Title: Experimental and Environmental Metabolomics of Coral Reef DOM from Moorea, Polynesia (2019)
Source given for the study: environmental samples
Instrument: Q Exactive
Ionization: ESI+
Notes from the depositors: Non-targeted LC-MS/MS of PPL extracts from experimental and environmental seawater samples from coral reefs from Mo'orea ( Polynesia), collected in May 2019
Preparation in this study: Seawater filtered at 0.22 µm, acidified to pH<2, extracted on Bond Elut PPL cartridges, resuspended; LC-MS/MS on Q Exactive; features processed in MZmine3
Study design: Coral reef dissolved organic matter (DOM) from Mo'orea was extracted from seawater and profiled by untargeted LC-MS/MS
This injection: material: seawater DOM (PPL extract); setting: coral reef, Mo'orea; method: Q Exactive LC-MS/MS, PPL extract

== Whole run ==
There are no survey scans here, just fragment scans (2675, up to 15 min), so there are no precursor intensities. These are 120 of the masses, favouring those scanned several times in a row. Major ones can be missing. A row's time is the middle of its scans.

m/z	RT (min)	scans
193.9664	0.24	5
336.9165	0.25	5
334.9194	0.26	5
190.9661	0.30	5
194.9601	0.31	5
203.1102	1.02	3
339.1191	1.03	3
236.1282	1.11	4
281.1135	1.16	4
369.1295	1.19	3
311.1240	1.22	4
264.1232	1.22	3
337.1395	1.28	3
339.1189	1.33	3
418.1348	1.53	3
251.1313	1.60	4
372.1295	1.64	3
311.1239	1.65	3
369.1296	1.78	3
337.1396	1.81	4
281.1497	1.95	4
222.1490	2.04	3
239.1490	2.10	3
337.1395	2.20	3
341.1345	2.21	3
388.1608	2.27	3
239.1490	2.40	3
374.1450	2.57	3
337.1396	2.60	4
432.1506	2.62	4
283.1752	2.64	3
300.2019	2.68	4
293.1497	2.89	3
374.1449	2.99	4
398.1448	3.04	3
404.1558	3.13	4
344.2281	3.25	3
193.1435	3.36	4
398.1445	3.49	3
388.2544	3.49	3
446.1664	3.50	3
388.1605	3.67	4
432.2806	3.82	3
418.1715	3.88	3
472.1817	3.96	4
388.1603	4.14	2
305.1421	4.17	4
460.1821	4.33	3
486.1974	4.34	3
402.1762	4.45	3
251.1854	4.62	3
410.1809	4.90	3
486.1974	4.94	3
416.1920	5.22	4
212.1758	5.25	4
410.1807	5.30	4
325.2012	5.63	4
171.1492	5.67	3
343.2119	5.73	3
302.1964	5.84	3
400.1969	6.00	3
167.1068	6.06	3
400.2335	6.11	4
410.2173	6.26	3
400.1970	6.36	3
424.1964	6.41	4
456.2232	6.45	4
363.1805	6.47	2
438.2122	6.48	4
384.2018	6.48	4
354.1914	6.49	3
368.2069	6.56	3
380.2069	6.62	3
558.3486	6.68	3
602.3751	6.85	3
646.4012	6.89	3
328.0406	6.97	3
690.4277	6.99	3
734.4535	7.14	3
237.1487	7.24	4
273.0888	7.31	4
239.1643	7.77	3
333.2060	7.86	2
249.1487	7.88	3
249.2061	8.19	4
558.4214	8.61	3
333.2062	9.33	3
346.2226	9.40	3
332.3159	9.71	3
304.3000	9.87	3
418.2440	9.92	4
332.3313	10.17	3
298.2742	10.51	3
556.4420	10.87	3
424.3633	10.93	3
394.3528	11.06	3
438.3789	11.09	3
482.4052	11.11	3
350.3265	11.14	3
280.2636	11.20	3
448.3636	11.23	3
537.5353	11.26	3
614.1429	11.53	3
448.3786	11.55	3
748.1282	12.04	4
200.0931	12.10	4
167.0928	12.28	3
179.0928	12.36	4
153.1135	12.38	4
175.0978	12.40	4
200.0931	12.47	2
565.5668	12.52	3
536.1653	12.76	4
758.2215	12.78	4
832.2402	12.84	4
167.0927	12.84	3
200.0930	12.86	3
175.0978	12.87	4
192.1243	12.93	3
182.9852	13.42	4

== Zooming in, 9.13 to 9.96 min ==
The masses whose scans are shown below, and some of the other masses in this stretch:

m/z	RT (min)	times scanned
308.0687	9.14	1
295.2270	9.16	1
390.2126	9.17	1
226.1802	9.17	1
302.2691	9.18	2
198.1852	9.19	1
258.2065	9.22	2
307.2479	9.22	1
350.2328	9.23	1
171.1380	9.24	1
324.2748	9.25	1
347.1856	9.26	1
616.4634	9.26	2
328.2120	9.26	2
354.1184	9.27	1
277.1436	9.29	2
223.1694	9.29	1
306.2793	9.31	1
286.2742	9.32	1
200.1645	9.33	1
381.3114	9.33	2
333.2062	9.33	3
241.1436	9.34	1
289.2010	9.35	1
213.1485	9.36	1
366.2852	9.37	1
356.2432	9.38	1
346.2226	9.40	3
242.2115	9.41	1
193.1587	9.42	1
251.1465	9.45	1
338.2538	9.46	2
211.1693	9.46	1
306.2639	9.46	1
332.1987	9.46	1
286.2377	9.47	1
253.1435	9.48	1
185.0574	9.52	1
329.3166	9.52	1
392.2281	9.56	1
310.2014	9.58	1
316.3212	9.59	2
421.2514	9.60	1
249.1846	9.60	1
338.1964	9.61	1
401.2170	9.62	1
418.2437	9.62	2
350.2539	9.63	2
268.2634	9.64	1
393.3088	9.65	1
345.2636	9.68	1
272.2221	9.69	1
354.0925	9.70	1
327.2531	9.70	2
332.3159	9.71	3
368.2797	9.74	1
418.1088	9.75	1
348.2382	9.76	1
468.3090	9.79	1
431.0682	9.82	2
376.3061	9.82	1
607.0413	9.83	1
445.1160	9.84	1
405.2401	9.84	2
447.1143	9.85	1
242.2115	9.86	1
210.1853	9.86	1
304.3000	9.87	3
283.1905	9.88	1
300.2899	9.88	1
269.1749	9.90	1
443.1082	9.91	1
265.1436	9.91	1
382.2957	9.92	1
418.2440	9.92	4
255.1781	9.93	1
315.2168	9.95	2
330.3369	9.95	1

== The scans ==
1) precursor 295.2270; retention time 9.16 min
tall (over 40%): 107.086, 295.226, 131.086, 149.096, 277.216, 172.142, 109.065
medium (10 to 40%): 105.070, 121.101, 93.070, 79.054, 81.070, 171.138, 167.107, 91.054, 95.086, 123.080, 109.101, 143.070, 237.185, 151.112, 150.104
Ion formula C18H31O3+; adduct and structure open. Confidence 1.00.
Annotated peaks: 79.054 = C6H7+; 81.070 = C6H9+; 91.054 = C7H7+; 93.070 = C7H9+; 95.086 = C7H11+; 105.070 = C8H9+; 107.086 = C8H11+; 109.065 = C7H9O+; 109.101 = C8H13+; 121.101 = C9H13+; 123.080 = C8H11O+; 131.086 = C10H11+; 143.070 = C7H11O3+; 149.096 = C10H13O+; 150.104 = C10H14O+•; 151.112 = C10H15O+; 167.107 = C10H15O2+; 171.138 = C10H19O2+; 237.185 = C15H25O2+ loss of C3H6O; 277.216 = C18H29O2+ loss of H2O; 295.226 = C18H31O3+ precursor

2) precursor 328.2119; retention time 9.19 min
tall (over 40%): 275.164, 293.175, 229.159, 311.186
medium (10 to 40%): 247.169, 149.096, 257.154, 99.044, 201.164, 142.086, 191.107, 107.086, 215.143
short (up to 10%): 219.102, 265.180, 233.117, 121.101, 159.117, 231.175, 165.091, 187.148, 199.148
Ion formula C17H30NO5+; adduct and structure open. Confidence 1.00.
Annotated peaks: 99.044 = C5H7O2+; 107.086 = C8H11+; 121.101 = C9H13+; 149.096 = C10H13O+; 159.117 = C12H15+; 165.091 = C10H13O2+; 187.148 = C14H19+; 199.148 = C15H19+; 201.164 = C15H21+; 215.143 = C15H19O+; 229.159 = C16H21O+; 231.175 = C16H23O+; 233.117 = C14H17O3+; 247.169 = C16H23O2+; 257.154 = C17H21O2+; 265.180 = C16H25O3+ loss of CH5NO2; 275.164 = C17H23O3+ loss of 2 H2O + NH3; 293.175 = C17H25O4+ loss of H2O + NH3; 311.186 = C17H27O5+ loss of NH3

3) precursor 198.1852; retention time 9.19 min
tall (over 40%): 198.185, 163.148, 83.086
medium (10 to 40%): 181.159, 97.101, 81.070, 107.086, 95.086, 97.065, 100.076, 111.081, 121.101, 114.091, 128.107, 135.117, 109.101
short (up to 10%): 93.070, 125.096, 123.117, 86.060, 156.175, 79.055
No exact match. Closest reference: 3-hydroxylauric acid, CCCCCCCCCC(O)CC(=O)O ([M+H-H2O]+ 199.1693), shifted by -0.9840 (+HN -O). That gives C12H24NO+. Most simply O replaced by NH (such as acid to amide), position undetermined. The scaffold is a hypothesis.
Annotated peaks: 79.055 = C6H7+; 81.070 = C6H9+; 83.086 = C6H11+; 86.060 = C4H8NO+; 93.070 = C7H9+; 95.086 = C7H11+; 97.065 = C6H9O+; 97.101 = C7H13+; 100.076 = C5H10NO+ loss of C7H14; 107.086 = C8H11+; 109.101 = C8H13+ loss of C4H11NO; 111.081 = C7H11O+ loss of C5H13N; 114.091 = C6H12NO+ loss of C6H12; 121.101 = C9H13+; 123.117 = C9H15+ loss of C3H9NO; 125.096 = C8H13O+ loss of C4H11N; 128.107 = C7H14NO+ loss of C5H10; 135.117 = C10H15+; 163.148 = C12H19+ loss of H2O + NH3; 181.159 = C12H21O+ loss of NH3; 198.185 = C12H24NO+ precursor

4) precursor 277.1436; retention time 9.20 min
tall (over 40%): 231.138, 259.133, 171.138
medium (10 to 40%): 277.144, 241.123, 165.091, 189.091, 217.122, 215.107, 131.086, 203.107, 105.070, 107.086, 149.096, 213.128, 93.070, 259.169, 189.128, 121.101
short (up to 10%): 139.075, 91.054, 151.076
Ion formula C16H21O4+; adduct and structure open. Confidence 1.00.
Annotated peaks: 91.054 = C7H7+; 93.070 = C7H9+; 105.070 = C8H9+; 107.086 = C8H11+; 121.101 = C9H13+; 131.086 = C10H11+; 139.075 = C8H11O2+; 149.096 = C10H13O+; 151.076 = C9H11O2+; 165.091 = C10H13O2+; 189.091 = C12H13O2+ loss of C4H8O2; 189.128 = C13H17O+ loss of C3H4O3; 203.107 = C13H15O2+ loss of C3H6O2; 213.128 = C15H17O+ loss of CH2O2 + H2O; 215.107 = C14H15O2+ loss of C2H6O2; 217.122 = C14H17O2+ loss of C2H4O2; 231.138 = C15H19O2+ loss of CH2O2; 241.123 = C16H17O2+ loss of 2 H2O; 259.133 = C16H19O3+ loss of H2O; 277.144 = C16H21O4+ precursor

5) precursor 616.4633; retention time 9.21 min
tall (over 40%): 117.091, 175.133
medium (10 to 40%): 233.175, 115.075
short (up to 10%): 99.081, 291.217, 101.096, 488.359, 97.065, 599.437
[M+NH4]+ of C30H62O11: PPG (10), CC(O)COC(C)COC(C)COC(C)COC(C)COC(C)COC(C)COC(C)COC(C)COC(C)CO, or an isomer much like it. Confidence 0.95. Class: Organooxygen compounds.
Ranked candidates for C30H62O11 [M+NH4]+: PPG (10), CC(O)COC(C)COC(C)COC(C)COC(C)COC(C)COC(C)COC(C)COC(C)COC(C)CO, p=48%; CC(O)COC(C)COC(C)COC(C)COC(C)COCC(C)OCC(C)OCC(C)OCC(C)OCC(C)O, p=10%; not listed, p=42%
Annotated peaks: 99.081 = C6H11O+; 115.075 = C6H11O2+; 117.091 = C6H13O2+; 175.133 = C9H19O3+; 233.175 = C12H25O4+; 291.217 = C15H31O5+

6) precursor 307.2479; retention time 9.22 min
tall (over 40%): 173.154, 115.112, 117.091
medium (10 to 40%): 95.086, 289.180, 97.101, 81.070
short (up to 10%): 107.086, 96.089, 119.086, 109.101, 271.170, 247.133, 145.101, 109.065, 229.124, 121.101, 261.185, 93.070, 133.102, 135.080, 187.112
Likely formula C16H34O5 ([M+H]+, ion C16H35O5+). Confidence 0.97. Class: Organooxygen compounds.
Annotated peaks: 81.070 = C6H9+; 93.070 = C7H9+; 95.086 = C7H11+; 97.101 = C7H13+; 107.086 = C8H11+; 109.065 = C7H9O+; 109.101 = C8H13+; 115.112 = C7H15O+; 117.091 = C6H13O2+; 119.086 = C9H11+; 121.101 = C9H13+; 133.102 = C10H13+; 135.080 = C9H11O+; 145.101 = C11H13+; 173.154 = C10H21O2+

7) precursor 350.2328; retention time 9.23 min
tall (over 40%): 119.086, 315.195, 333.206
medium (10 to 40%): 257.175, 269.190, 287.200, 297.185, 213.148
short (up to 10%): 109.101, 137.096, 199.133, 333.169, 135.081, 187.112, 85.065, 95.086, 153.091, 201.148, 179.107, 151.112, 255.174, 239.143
Likely formula C20H28O4 ([M+NH4]+, ion C20H32NO4+). Confidence 0.99.
Annotated peaks: 85.065 = C5H9O+; 95.086 = C7H11+; 109.101 = C8H13+; 119.086 = C9H11+; 135.081 = C9H11O+; 137.096 = C9H13O+; 151.112 = C10H15O+; 153.091 = C9H13O2+; 179.107 = C11H15O2+; 187.112 = C13H15O+; 199.133 = C11H19O3+; 201.148 = C11H21O3+; 213.148 = C12H21O3+; 239.143 = C17H19O+; 255.174 = C18H23O+; 257.175 = C14H25O4+ loss of C6H7N; 269.190 = C19H25O+; 287.200 = C19H27O2+ loss of CH5NO2; 297.185 = C20H25O2+ loss of 2 H2O + NH3; 315.195 = C20H27O3+ loss of H2O + NH3; 333.206 = C20H29O4+ loss of NH3

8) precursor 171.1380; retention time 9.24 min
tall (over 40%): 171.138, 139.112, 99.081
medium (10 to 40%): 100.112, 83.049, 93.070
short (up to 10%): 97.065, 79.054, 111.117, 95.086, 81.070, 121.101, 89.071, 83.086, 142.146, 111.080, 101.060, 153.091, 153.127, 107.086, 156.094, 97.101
Likely formula C10H18O2 ([M+H]+, ion C10H19O2+). Confidence 0.96.
Annotated peaks: 79.054 = C6H7+; 81.070 = C6H9+ loss of C4H10O2; 83.049 = C5H7O+ loss of C5H12O; 83.086 = C6H11+ loss of C4H8O2; 93.070 = C7H9+; 95.086 = C7H11+ loss of C3H8O2; 97.065 = C6H9O+ loss of C4H10O; 99.081 = C6H11O+ loss of C4H8O; 101.060 = C5H9O2+ loss of C5H10; 107.086 = C8H11+; 111.080 = C7H11O+ loss of C3H8O; 111.117 = C8H15+ loss of C2H4O2; 121.101 = C9H13+; 139.112 = C9H15O+ loss of CH4O; 153.127 = C10H17O+ loss of H2O; 171.138 = C10H19O2+ precursor

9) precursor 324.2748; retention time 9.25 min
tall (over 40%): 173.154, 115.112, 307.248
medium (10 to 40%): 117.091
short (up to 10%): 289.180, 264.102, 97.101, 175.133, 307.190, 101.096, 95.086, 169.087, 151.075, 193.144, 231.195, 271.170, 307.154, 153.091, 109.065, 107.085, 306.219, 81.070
Comes out with scan 6, and the two masses fit one molecule, C16H34O5, as [M+H]+ there and [M+NH4]+ here. So this ion is probably C16H38NO5+.
Ranked candidates for C16H34O5 [M+NH4]+: CCCCOCC(C)OCC(C)OCC(C)OCC(C)O, p=45%; 3-[3-[3-(3-butoxypropoxy)propoxy]propoxy]propan-1-ol, CCCCOCCCOCCCOCCCOCCCO, p=16%; 2-[2-[2-(2-butoxypropoxy)propoxy]propoxy]propan-1-ol, CCCCOC(C)COC(C)COC(C)COC(C)CO, p=4%; not listed, p=35%
Annotated peaks: 95.086 = C7H11+; 97.101 = C7H13+; 101.096 = C6H13O+; 115.112 = C7H15O+; 117.091 = C6H13O2+; 173.154 = C10H21O2+; 175.133 = C9H19O3+; 307.248 = C16H35O5+ loss of NH3

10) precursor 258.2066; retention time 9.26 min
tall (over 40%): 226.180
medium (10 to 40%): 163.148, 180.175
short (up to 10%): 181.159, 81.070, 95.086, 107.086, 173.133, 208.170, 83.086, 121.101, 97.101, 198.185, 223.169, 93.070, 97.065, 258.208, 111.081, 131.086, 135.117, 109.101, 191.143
Ion formula C14H28NO3+; adduct and structure open. Confidence 1.00. Class: Fatty Acyls.
Annotated peaks: 81.070 = C6H9+; 83.086 = C6H11+; 95.086 = C7H11+; 97.101 = C7H13+; 107.086 = C8H11+; 121.101 = C9H13+; 163.148 = C12H19+; 173.133 = C13H17+; 180.175 = C12H22N+ loss of C2H6O3; 181.159 = C12H21O+ loss of C2H7NO2; 198.185 = C12H24NO+ loss of C2H4O2; 208.170 = C13H22NO+; 226.180 = C13H24NO2+ loss of CH4O; 258.208 = C14H28NO3+ precursor

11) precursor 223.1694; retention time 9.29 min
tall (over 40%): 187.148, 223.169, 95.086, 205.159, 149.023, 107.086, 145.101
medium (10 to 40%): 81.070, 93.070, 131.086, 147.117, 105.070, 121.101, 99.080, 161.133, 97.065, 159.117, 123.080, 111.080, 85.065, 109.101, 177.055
Level 3: related to the [M+H-H2O]+ ion of 5-hydroxyculmorin, CC1(C)C(O)CCC2(C)C3C(O)CC2(C)C(O)C31, with -CH2 (-14.0157 Da). That gives C14H23O2+. Treat the relationship as a lead only.
Annotated peaks: 81.070 = C6H9+; 85.065 = C5H9O+; 93.070 = C7H9+; 95.086 = C7H11+; 97.065 = C6H9O+; 99.080 = C6H11O+; 105.070 = C8H9+; 107.086 = C8H11+; 109.101 = C8H13+; 111.080 = C7H11O+; 121.101 = C9H13+; 123.080 = C8H11O+; 145.101 = C11H13+; 147.117 = C11H15+ loss of C3H8O2; 159.117 = C12H15+; 161.133 = C12H17+ loss of C2H6O2; 187.148 = C14H19+ loss of 2 H2O; 205.159 = C14H21O+ loss of H2O; 223.169 = C14H23O2+ precursor

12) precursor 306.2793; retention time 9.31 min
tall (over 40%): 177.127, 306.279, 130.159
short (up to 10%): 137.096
Likely formula C20H35NO ([M+H]+, ion C20H36NO+). Confidence 0.78.
Ranked candidates for C20H35NO [M+H]+: 2-tert-butyl-6-[(dibutylamino)methyl]-4-methylphenol, CCCCN(CCCC)Cc1cc(C)cc(C(C)(C)C)c1O, p=34%; 2-tert-butyl-4-[(dibutylamino)methyl]-6-methylphenol, CCCCN(CCCC)Cc1cc(C)c(O)c(C(C)(C)C)c1, p=4%; not listed, p=62%
Annotated peaks: 130.159 = C8H20N+; 177.127 = C12H17O+; 306.279 = C20H36NO+ precursor

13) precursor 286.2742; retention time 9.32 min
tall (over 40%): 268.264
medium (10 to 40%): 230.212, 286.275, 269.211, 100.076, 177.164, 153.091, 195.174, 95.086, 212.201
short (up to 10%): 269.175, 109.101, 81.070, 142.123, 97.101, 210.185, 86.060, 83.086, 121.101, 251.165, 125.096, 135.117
Likely formula C17H35NO2 ([M+H]+, ion C17H36NO2+). Confidence 0.87.
Annotated peaks: 81.070 = C6H9+; 83.086 = C6H11+; 86.060 = C4H8NO+; 95.086 = C7H11+; 97.101 = C7H13+; 100.076 = C5H10NO+; 109.101 = C8H13+; 121.101 = C9H13+; 125.096 = C8H13O+; 135.117 = C10H15+; 142.123 = C8H16NO+; 212.201 = C13H26NO+ loss of C4H10O; 230.212 = C13H28NO2+ loss of C4H8; 268.264 = C17H34NO+ loss of H2O; 286.275 = C17H36NO2+ precursor

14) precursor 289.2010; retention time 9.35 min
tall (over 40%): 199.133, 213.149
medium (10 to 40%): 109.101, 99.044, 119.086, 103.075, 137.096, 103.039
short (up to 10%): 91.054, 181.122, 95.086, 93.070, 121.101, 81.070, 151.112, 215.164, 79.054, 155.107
Likely formula C15H28O5 ([M+H]+, ion C15H29O5+). Confidence 0.94.
Annotated peaks: 81.070 = C6H9+; 91.054 = C7H7+; 93.070 = C7H9+; 95.086 = C7H11+; 99.044 = C5H7O2+; 103.039 = C4H7O3+; 103.075 = C5H11O2+; 109.101 = C8H13+; 119.086 = C9H11+; 121.101 = C9H13+; 137.096 = C9H13O+; 199.133 = C11H19O3+ loss of C4H10O2; 213.149 = C12H21O3+ loss of C3H8O2

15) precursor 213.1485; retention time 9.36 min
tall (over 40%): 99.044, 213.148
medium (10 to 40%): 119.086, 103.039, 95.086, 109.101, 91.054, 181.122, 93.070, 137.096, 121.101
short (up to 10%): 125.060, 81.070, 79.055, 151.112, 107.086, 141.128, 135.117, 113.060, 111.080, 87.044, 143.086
Ion formula C12H21O3+; adduct and structure open. Confidence 1.00.
Annotated peaks: 79.055 = C6H7+; 81.070 = C6H9+; 91.054 = C7H7+; 93.070 = C7H9+; 95.086 = C7H11+; 99.044 = C5H7O2+; 103.039 = C4H7O3+; 107.086 = C8H11+; 109.101 = C8H13+; 119.086 = C9H11+; 121.101 = C9H13+ loss of C3H8O3; 125.060 = C7H9O2+ loss of C5H12O; 137.096 = C9H13O+ loss of C3H8O2; 151.112 = C10H15O+ loss of C2H6O2; 181.122 = C11H17O2+ loss of CH4O; 213.148 = C12H21O3+ precursor

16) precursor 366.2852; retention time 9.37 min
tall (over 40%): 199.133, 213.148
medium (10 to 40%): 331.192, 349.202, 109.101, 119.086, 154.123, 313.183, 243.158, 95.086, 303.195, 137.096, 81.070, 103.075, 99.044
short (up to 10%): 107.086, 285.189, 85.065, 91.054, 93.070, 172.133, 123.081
Ion formula C18H40NO6+; adduct and structure open. Another ion of the same compound would help confirm this. Confidence 0.91.
Annotated peaks: 81.070 = C6H9+; 85.065 = C5H9O+; 91.054 = C7H7+; 93.070 = C7H9+; 95.086 = C7H11+; 99.044 = C5H7O2+; 103.075 = C5H11O2+; 107.086 = C8H11+; 109.101 = C8H13+; 119.086 = C9H11+; 123.081 = C8H11O+; 137.096 = C9H13O+; 154.123 = C9H16NO+; 172.133 = C9H18NO2+; 199.133 = C11H19O3+

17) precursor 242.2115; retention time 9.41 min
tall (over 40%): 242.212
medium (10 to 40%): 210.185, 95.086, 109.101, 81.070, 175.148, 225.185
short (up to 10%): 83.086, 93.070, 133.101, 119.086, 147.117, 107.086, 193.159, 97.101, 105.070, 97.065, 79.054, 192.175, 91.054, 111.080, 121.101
Ion formula C14H28NO2+; adduct and structure open. Confidence 1.00.
Annotated peaks: 79.054 = C6H7+; 81.070 = C6H9+; 83.086 = C6H11+; 91.054 = C7H7+; 93.070 = C7H9+; 95.086 = C7H11+; 97.065 = C6H9O+; 97.101 = C7H13+; 105.070 = C8H9+; 107.086 = C8H11+; 109.101 = C8H13+; 111.080 = C7H11O+; 119.086 = C9H11+; 121.101 = C9H13+; 133.101 = C10H13+; 147.117 = C11H15+; 175.148 = C13H19+; 192.175 = C13H22N+; 193.159 = C13H21O+; 210.185 = C13H24NO+ loss of CH4O; 225.185 = C14H25O2+ loss of NH3; 242.212 = C14H28NO2+ precursor

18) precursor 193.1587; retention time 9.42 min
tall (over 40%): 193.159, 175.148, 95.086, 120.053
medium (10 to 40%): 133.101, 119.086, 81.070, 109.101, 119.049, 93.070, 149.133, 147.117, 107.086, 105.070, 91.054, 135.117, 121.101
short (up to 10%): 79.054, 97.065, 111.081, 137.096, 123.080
Ion formula C13H21O+; adduct and structure open. May be an in-source fragment. Confidence 1.00.
Annotated peaks: 79.054 = C6H7+; 81.070 = C6H9+; 91.054 = C7H7+; 93.070 = C7H9+; 95.086 = C7H11+ loss of C6H10O; 97.065 = C6H9O+ loss of C7H12; 105.070 = C8H9+ loss of C5H12O; 107.086 = C8H11+ loss of C5H10O; 109.101 = C8H13+ loss of C5H8O; 111.081 = C7H11O+ loss of C6H10; 119.086 = C9H11+ loss of C4H10O; 121.101 = C9H13+ loss of C4H8O; 123.080 = C8H11O+ loss of C5H10; 133.101 = C10H13+ loss of C3H8O; 135.117 = C10H15+ loss of C3H6O; 137.096 = C9H13O+ loss of C4H8; 147.117 = C11H15+ loss of C2H6O; 149.133 = C11H17+ loss of C2H4O; 175.148 = C13H19+ loss of H2O; 193.159 = C13H21O+ precursor

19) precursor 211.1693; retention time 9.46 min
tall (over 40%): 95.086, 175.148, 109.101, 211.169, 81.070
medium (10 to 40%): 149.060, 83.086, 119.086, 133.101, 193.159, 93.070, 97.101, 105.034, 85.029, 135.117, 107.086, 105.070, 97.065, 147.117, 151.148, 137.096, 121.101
Probably FA 13:1;O, C13H24O3, as [M+H-H2O]+. Confidence 0.71.
Annotated peaks: 81.070 = C6H9+; 83.086 = C6H11+; 85.029 = C4H5O2+; 93.070 = C7H9+; 95.086 = C7H11+; 97.065 = C6H9O+; 97.101 = C7H13+; 105.070 = C8H9+; 107.086 = C8H11+; 109.101 = C8H13+; 121.101 = C9H13+ loss of C4H10O2; 133.101 = C10H13+; 135.117 = C10H15+ loss of C3H8O2; 137.096 = C9H13O+ loss of C4H10O; 147.117 = C11H15+; 151.148 = C11H19+ loss of C2H4O2; 175.148 = C13H19+ loss of 2 H2O; 193.159 = C13H21O+ loss of H2O; 211.169 = C13H23O2+ precursor

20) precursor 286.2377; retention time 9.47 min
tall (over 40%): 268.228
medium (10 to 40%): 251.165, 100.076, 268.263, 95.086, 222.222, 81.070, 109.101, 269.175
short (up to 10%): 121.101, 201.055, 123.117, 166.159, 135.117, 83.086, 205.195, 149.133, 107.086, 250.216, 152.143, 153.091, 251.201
Ion formula C16H32NO3+; adduct and structure open. Confidence 1.00.
Annotated peaks: 81.070 = C6H9+; 83.086 = C6H11+; 95.086 = C7H11+; 100.076 = C5H10NO+; 107.086 = C8H11+; 109.101 = C8H13+; 121.101 = C9H13+; 123.117 = C9H15+; 135.117 = C10H15+; 149.133 = C11H17+; 152.143 = C10H18N+; 153.091 = C9H13O2+; 166.159 = C11H20N+; 205.195 = C15H25+; 222.222 = C15H28N+ loss of CH2O2 + H2O; 250.216 = C16H28NO+ loss of 2 H2O; 251.201 = C16H27O2+ loss of H2O + NH3; 268.228 = C16H30NO2+ loss of H2O

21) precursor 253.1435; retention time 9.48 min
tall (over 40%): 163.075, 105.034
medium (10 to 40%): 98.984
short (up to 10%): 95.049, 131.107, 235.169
Likely formula C14H20O4 ([M+H]+, ion C14H21O4+). Confidence 0.98.
Ranked candidates for C14H20O4 [M+H]+: 1-(1-methoxypropan-2-yloxy)propan-2-yl benzoate, COCC(C)OCC(C)OC(=O)c1ccccc1, p=9%; 3-(3-methoxypropoxy)propyl benzoate, COCCCOCCCOC(=O)c1ccccc1, p=7%; 2-(2-methoxypropoxy)propyl benzoate, COC(C)COC(C)COC(=O)c1ccccc1, p=5%; not listed, p=79%
Annotated peaks: 105.034 = C7H5O+; 163.075 = C10H11O2+ loss of C4H10O2

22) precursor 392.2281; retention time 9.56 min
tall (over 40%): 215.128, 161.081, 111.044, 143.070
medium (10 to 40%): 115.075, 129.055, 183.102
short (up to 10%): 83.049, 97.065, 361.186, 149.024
Likely formula C18H30O8 ([M+NH4]+, ion C18H34NO8+). Confidence 1.00.
Ranked candidates for C18H30O8 [M+NH4]+: COC(=O)CCCCC(=O)OCCCCOC(=O)CCCCC(=O)OC, p=27%; not listed, p=73%
Annotated peaks: 83.049 = C5H7O+; 97.065 = C6H9O+; 111.044 = C6H7O2+; 115.075 = C6H11O2+; 129.055 = C6H9O3+; 143.070 = C7H11O3+; 161.081 = C7H13O4+; 183.102 = C10H15O3+; 215.128 = C11H19O4+; 361.186 = C17H29O8+ loss of CH5N

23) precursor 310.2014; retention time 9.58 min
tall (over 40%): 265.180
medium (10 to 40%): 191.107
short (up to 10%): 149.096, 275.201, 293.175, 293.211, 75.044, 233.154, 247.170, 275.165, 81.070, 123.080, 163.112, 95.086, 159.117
Ion formula C17H28NO4+; adduct and structure open. Confidence 0.99.
Annotated peaks: 149.096 = C10H13O+; 191.107 = C12H15O2+; 265.180 = C16H25O3+ loss of CH3NO

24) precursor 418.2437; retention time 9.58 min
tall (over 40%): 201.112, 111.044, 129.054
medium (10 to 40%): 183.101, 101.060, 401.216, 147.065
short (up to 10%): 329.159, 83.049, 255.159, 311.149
Formula C20H32O8, ion [M+NH4]+. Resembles (AA-BD)2 cylic (O=C1CCCCC(=O)OCCCCOC(=O)CCCCC(=O)OCCCCO1) but not peak for peak; possibly an isomer.
Annotated peaks: 83.049 = C5H7O+; 101.060 = C5H9O2+; 111.044 = C6H7O2+; 129.054 = C6H9O3+; 147.065 = C6H11O4+; 183.101 = C10H15O3+; 201.112 = C10H17O4+; 255.159 = C14H23O4+; 401.216 = C20H33O8+ loss of NH3

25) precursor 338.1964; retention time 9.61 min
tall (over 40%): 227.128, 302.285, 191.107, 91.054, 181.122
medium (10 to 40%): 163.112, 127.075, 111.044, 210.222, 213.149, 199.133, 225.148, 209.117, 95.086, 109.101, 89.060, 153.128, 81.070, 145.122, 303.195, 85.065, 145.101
Likely formula C18H24O5 ([M+NH4]+, ion C18H28NO5+). Confidence 0.99.
Annotated peaks: 81.070 = C6H9+; 85.065 = C5H9O+; 91.054 = C7H7+; 95.086 = C7H11+; 109.101 = C8H13+; 111.044 = C6H7O2+; 127.075 = C7H11O2+; 145.101 = C11H13+; 145.122 = C8H17O2+; 153.128 = C10H17O+; 163.112 = C11H15O+; 181.122 = C11H17O2+; 191.107 = C12H15O2+; 199.133 = C11H19O3+; 209.117 = C12H17O3+; 213.149 = C12H21O3+; 225.148 = C13H21O3+; 227.128 = C12H19O4+

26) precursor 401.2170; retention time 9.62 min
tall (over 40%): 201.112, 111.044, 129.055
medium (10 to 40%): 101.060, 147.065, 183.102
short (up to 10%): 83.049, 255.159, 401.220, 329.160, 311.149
Elutes with scan 24, and the two masses fit one molecule, C20H32O8, as [M+NH4]+ there and [M+H]+ here. The ion is then C20H33O8+.
Annotated peaks: 83.049 = C5H7O+; 101.060 = C5H9O2+; 111.044 = C6H7O2+; 129.055 = C6H9O3+; 147.065 = C6H11O4+; 183.102 = C10H15O3+; 201.112 = C10H17O4+; 255.159 = C14H23O4+; 401.220 = C20H33O8+ precursor

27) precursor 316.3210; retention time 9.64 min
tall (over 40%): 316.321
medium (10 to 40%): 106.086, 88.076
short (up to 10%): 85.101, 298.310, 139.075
Ion formula C19H42NO2+; adduct and structure open. Confidence 1.00.
Annotated peaks: 85.101 = C6H13+; 298.310 = C19H40NO+ loss of H2O; 316.321 = C19H42NO2+ precursor

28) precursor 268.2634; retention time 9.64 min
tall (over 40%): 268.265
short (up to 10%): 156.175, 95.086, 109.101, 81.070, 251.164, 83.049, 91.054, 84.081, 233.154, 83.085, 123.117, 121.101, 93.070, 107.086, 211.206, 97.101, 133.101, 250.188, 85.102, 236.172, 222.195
Ion formula C17H34NO+; adduct and structure open. Confidence 0.91.
Annotated peaks: 81.070 = C6H9+; 83.049 = C5H7O+; 83.085 = C6H11+; 84.081 = C5H10N+; 85.102 = C6H13+; 91.054 = C7H7+; 93.070 = C7H9+; 95.086 = C7H11+; 97.101 = C7H13+; 107.086 = C8H11+; 109.101 = C8H13+; 121.101 = C9H13+; 123.117 = C9H15+; 133.101 = C10H13+; 156.175 = C10H22N+; 211.206 = C14H27O+ loss of C3H7N; 268.265 = C17H34NO+ precursor

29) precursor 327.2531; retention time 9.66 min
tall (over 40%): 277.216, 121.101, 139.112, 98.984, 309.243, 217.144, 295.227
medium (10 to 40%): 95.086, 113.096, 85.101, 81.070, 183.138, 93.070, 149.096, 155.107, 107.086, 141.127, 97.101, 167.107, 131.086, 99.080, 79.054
Likely formula C19H34O4 ([M+H]+, ion C19H35O4+). Confidence 0.95. Class: Fatty Acyls.
Annotated peaks: 79.054 = C6H7+; 81.070 = C6H9+; 85.101 = C6H13+; 93.070 = C7H9+; 95.086 = C7H11+; 97.101 = C7H13+; 99.080 = C6H11O+; 107.086 = C8H11+; 113.096 = C7H13O+; 121.101 = C9H13+; 131.086 = C10H11+; 139.112 = C9H15O+; 141.127 = C9H17O+; 149.096 = C10H13O+; 155.107 = C9H15O2+; 167.107 = C10H15O2+; 183.138 = C11H19O2+; 217.144 = C11H21O4+; 277.216 = C18H29O2+; 295.227 = C18H31O3+ loss of CH4O; 309.243 = C19H33O3+ loss of H2O

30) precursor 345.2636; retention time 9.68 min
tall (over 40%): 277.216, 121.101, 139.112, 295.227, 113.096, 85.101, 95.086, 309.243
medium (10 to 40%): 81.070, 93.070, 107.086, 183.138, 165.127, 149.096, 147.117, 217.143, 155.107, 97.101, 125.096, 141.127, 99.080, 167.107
A weak lead: FA 18:1;O3 methyl ester, C19H36O5, [M+H]+. Confidence 0.54.
Annotated peaks: 81.070 = C6H9+; 85.101 = C6H13+; 93.070 = C7H9+; 95.086 = C7H11+; 97.101 = C7H13+; 99.080 = C6H11O+; 107.086 = C8H11+; 113.096 = C7H13O+; 121.101 = C9H13+; 125.096 = C8H13O+; 139.112 = C9H15O+; 141.127 = C9H17O+; 147.117 = C11H15+; 149.096 = C10H13O+; 155.107 = C9H15O2+; 165.127 = C11H17O+; 167.107 = C10H15O2+; 183.138 = C11H19O2+; 217.143 = C11H21O4+; 277.216 = C18H29O2+; 295.227 = C18H31O3+; 309.243 = C19H33O3+ loss of 2 H2O

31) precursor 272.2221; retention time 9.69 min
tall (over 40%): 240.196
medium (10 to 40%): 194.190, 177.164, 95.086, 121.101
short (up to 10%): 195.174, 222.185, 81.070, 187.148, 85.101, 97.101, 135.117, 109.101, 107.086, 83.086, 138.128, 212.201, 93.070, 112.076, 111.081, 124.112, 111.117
Ion formula C15H30NO3+; adduct and structure open. Confidence 1.00.
Annotated peaks: 81.070 = C6H9+; 83.086 = C6H11+; 85.101 = C6H13+; 95.086 = C7H11+; 97.101 = C7H13+; 107.086 = C8H11+; 109.101 = C8H13+; 121.101 = C9H13+; 135.117 = C10H15+; 177.164 = C13H21+; 187.148 = C14H19+; 194.190 = C13H24N+ loss of C2H6O3; 195.174 = C13H23O+ loss of C2H7NO2; 222.185 = C14H24NO+; 240.196 = C14H26NO2+ loss of CH4O

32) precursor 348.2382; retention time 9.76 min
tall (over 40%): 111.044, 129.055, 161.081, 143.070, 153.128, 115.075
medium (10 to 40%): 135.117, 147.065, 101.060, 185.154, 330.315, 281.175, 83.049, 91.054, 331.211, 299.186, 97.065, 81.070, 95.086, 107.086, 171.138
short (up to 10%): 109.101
Likely formula C17H30O6 ([M+NH4]+, ion C17H34NO6+). Confidence 0.98. Class: Fatty Acyls.
Annotated peaks: 81.070 = C6H9+; 83.049 = C5H7O+; 91.054 = C7H7+; 95.086 = C7H11+; 97.065 = C6H9O+; 101.060 = C5H9O2+; 107.086 = C8H11+; 109.101 = C8H13+; 111.044 = C6H7O2+; 115.075 = C6H11O2+; 129.055 = C6H9O3+; 135.117 = C10H15+; 143.070 = C7H11O3+; 147.065 = C6H11O4+; 153.128 = C10H17O+; 161.081 = C7H13O4+; 171.138 = C10H19O2+; 185.154 = C11H21O2+; 281.175 = C16H25O4+; 299.186 = C16H27O5+; 331.211 = C17H31O6+ loss of NH3

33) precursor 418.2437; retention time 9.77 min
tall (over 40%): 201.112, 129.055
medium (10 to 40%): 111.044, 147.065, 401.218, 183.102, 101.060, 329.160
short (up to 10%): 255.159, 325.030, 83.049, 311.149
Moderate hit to (AA-BD)2 cylic, O=C1CCCCC(=O)OCCCCOC(=O)CCCCC(=O)OCCCCO1; C20H32O8 as [M+NH4]+. The formula is firmer than the structure.
Annotated peaks: 83.049 = C5H7O+; 101.060 = C5H9O2+; 111.044 = C6H7O2+; 129.055 = C6H9O3+; 147.065 = C6H11O4+; 183.102 = C10H15O3+; 201.112 = C10H17O4+; 255.159 = C14H23O4+; 401.218 = C20H33O8+ loss of NH3

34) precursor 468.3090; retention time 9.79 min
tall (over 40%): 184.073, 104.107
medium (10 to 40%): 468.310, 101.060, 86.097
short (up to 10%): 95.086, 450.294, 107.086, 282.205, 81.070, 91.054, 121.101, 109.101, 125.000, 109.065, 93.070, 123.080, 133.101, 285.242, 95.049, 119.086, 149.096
[M+H]+ of LPC 14:0, C22H46NO7P (rule-based lipid annotation). Branching and the place of the chain on the backbone are not determined.
Annotated peaks: 81.070 = C6H9+; 86.097 = C5H12N+; 91.054 = C7H7+; 93.070 = C7H9+; 95.049 = C6H7O+; 95.086 = C7H11+; 101.060 = C5H9O2+; 104.107 = C5H14NO+; 107.086 = C8H11+; 109.065 = C7H9O+; 109.101 = C8H13+; 119.086 = C9H11+; 121.101 = C9H13+; 123.080 = C8H11O+; 125.000 = C2H6O4P+; 133.101 = C10H13+; 149.096 = C10H13O+; 184.073 = C5H15NO4P+; 468.310 = C22H47NO7P+ precursor

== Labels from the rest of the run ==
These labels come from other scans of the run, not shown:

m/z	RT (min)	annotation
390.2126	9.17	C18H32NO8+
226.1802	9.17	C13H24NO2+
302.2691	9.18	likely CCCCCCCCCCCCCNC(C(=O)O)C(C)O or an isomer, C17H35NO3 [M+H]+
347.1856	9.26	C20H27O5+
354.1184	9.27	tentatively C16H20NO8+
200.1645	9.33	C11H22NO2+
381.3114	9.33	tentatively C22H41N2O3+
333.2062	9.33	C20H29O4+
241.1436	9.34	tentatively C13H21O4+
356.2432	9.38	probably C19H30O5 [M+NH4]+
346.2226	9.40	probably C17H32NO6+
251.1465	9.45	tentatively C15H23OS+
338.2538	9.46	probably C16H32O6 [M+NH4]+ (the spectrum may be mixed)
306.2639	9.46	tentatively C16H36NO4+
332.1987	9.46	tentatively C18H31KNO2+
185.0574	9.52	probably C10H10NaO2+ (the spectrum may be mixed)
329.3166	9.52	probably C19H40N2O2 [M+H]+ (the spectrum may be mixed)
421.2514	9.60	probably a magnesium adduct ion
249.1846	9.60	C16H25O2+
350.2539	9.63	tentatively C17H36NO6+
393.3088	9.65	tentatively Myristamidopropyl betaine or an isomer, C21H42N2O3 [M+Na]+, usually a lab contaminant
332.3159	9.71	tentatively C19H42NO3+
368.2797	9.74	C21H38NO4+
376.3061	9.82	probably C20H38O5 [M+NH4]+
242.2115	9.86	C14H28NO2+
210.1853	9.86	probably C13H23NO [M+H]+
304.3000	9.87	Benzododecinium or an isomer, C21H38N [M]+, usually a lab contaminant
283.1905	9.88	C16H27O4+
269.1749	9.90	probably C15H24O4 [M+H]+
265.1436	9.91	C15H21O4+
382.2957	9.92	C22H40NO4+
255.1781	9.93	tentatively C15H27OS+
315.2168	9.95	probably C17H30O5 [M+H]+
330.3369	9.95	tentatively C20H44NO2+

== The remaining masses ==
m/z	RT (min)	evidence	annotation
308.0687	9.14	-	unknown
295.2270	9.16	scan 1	C18H31O3+
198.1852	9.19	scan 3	C12H24NO+
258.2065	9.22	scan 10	C14H28NO3+
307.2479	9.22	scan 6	probably C16H34O5 [M+H]+
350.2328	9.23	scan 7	probably C20H28O4 [M+NH4]+
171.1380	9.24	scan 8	probably C10H18O2 [M+H]+
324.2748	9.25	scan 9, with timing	probably [M+NH4]+ of the molecule that gives 307.2479 (C16H34O5)
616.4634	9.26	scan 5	PPG (10) or an isomer, C30H62O11 [M+NH4]+, usually a lab contaminant
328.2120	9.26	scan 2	C17H30NO5+
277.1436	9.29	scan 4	C16H21O4+
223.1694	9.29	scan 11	C14H23O2+
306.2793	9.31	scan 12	probably C20H35NO [M+H]+
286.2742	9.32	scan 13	probably C17H35NO2 [M+H]+
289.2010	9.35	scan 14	probably C15H28O5 [M+H]+
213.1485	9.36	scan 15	C12H21O3+
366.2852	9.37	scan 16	probably C18H40NO6+
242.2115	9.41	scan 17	C14H28NO2+
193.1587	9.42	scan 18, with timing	probably [M+H-2H2O]+ of the molecule that gives 211.1693 (likely FA 13:1;O)
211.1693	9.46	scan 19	likely FA 13:1;O, C13H24O3 [M+H-H2O]+
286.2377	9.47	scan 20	C16H32NO3+
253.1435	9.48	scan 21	probably C14H20O4 [M+H]+
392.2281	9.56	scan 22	probably C18H30O8 [M+NH4]+
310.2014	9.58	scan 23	C17H28NO4+
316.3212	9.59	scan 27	C19H42NO2+
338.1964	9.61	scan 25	probably C18H24O5 [M+NH4]+
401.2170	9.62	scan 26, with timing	probably [M+H]+ of the molecule that gives 418.2437 (tentatively (AA-BD)2 cylic or an isomer), usually a lab contaminant
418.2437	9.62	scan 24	tentatively (AA-BD)2 cylic or an isomer, C20H32O8 [M+NH4]+, usually a lab contaminant
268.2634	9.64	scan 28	C17H34NO+
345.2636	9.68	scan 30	tentatively FA 18:1;O3 methyl ester, C19H36O5 [M+H]+
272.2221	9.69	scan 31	C15H30NO3+
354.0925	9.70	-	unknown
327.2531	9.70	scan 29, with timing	probably [M+H-H2O]+ of the molecule that gives 345.2636 (tentatively FA 18:1;O3 methyl ester)
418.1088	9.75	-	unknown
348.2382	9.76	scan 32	probably C17H30O6 [M+NH4]+
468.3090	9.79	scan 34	LPC 14:0, C22H46NO7P [M+H]+
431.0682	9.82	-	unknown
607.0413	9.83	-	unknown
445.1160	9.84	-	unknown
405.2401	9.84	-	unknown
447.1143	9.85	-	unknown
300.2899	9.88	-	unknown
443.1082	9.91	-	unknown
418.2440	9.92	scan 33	tentatively (AA-BD)2 cylic or an isomer, C20H32O8 [M+NH4]+, usually a lab contaminant

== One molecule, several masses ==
- At 9.22 min, 2 masses probably come from one molecule, C16H34O5: 307.2479 [M+H]+ and 324.2748 [M+NH4]+.
- At 9.46 min, 2 masses probably come from one molecule, likely FA 13:1;O (C13H24O3): 211.1693 [M+H-H2O]+ and 193.1587 [M+H-2H2O]+.
- At 9.62 min, 2 masses probably come from one molecule, tentatively (AA-BD)2 cylic or an isomer (C20H32O8), usually a lab contaminant: 418.2437 [M+NH4]+ and 401.2170 [M+H]+.
- At 9.68 min, 2 masses probably come from one molecule, tentatively FA 18:1;O3 methyl ester (C19H36O5): 345.2636 [M+H]+ and 327.2531 [M+H-H2O]+.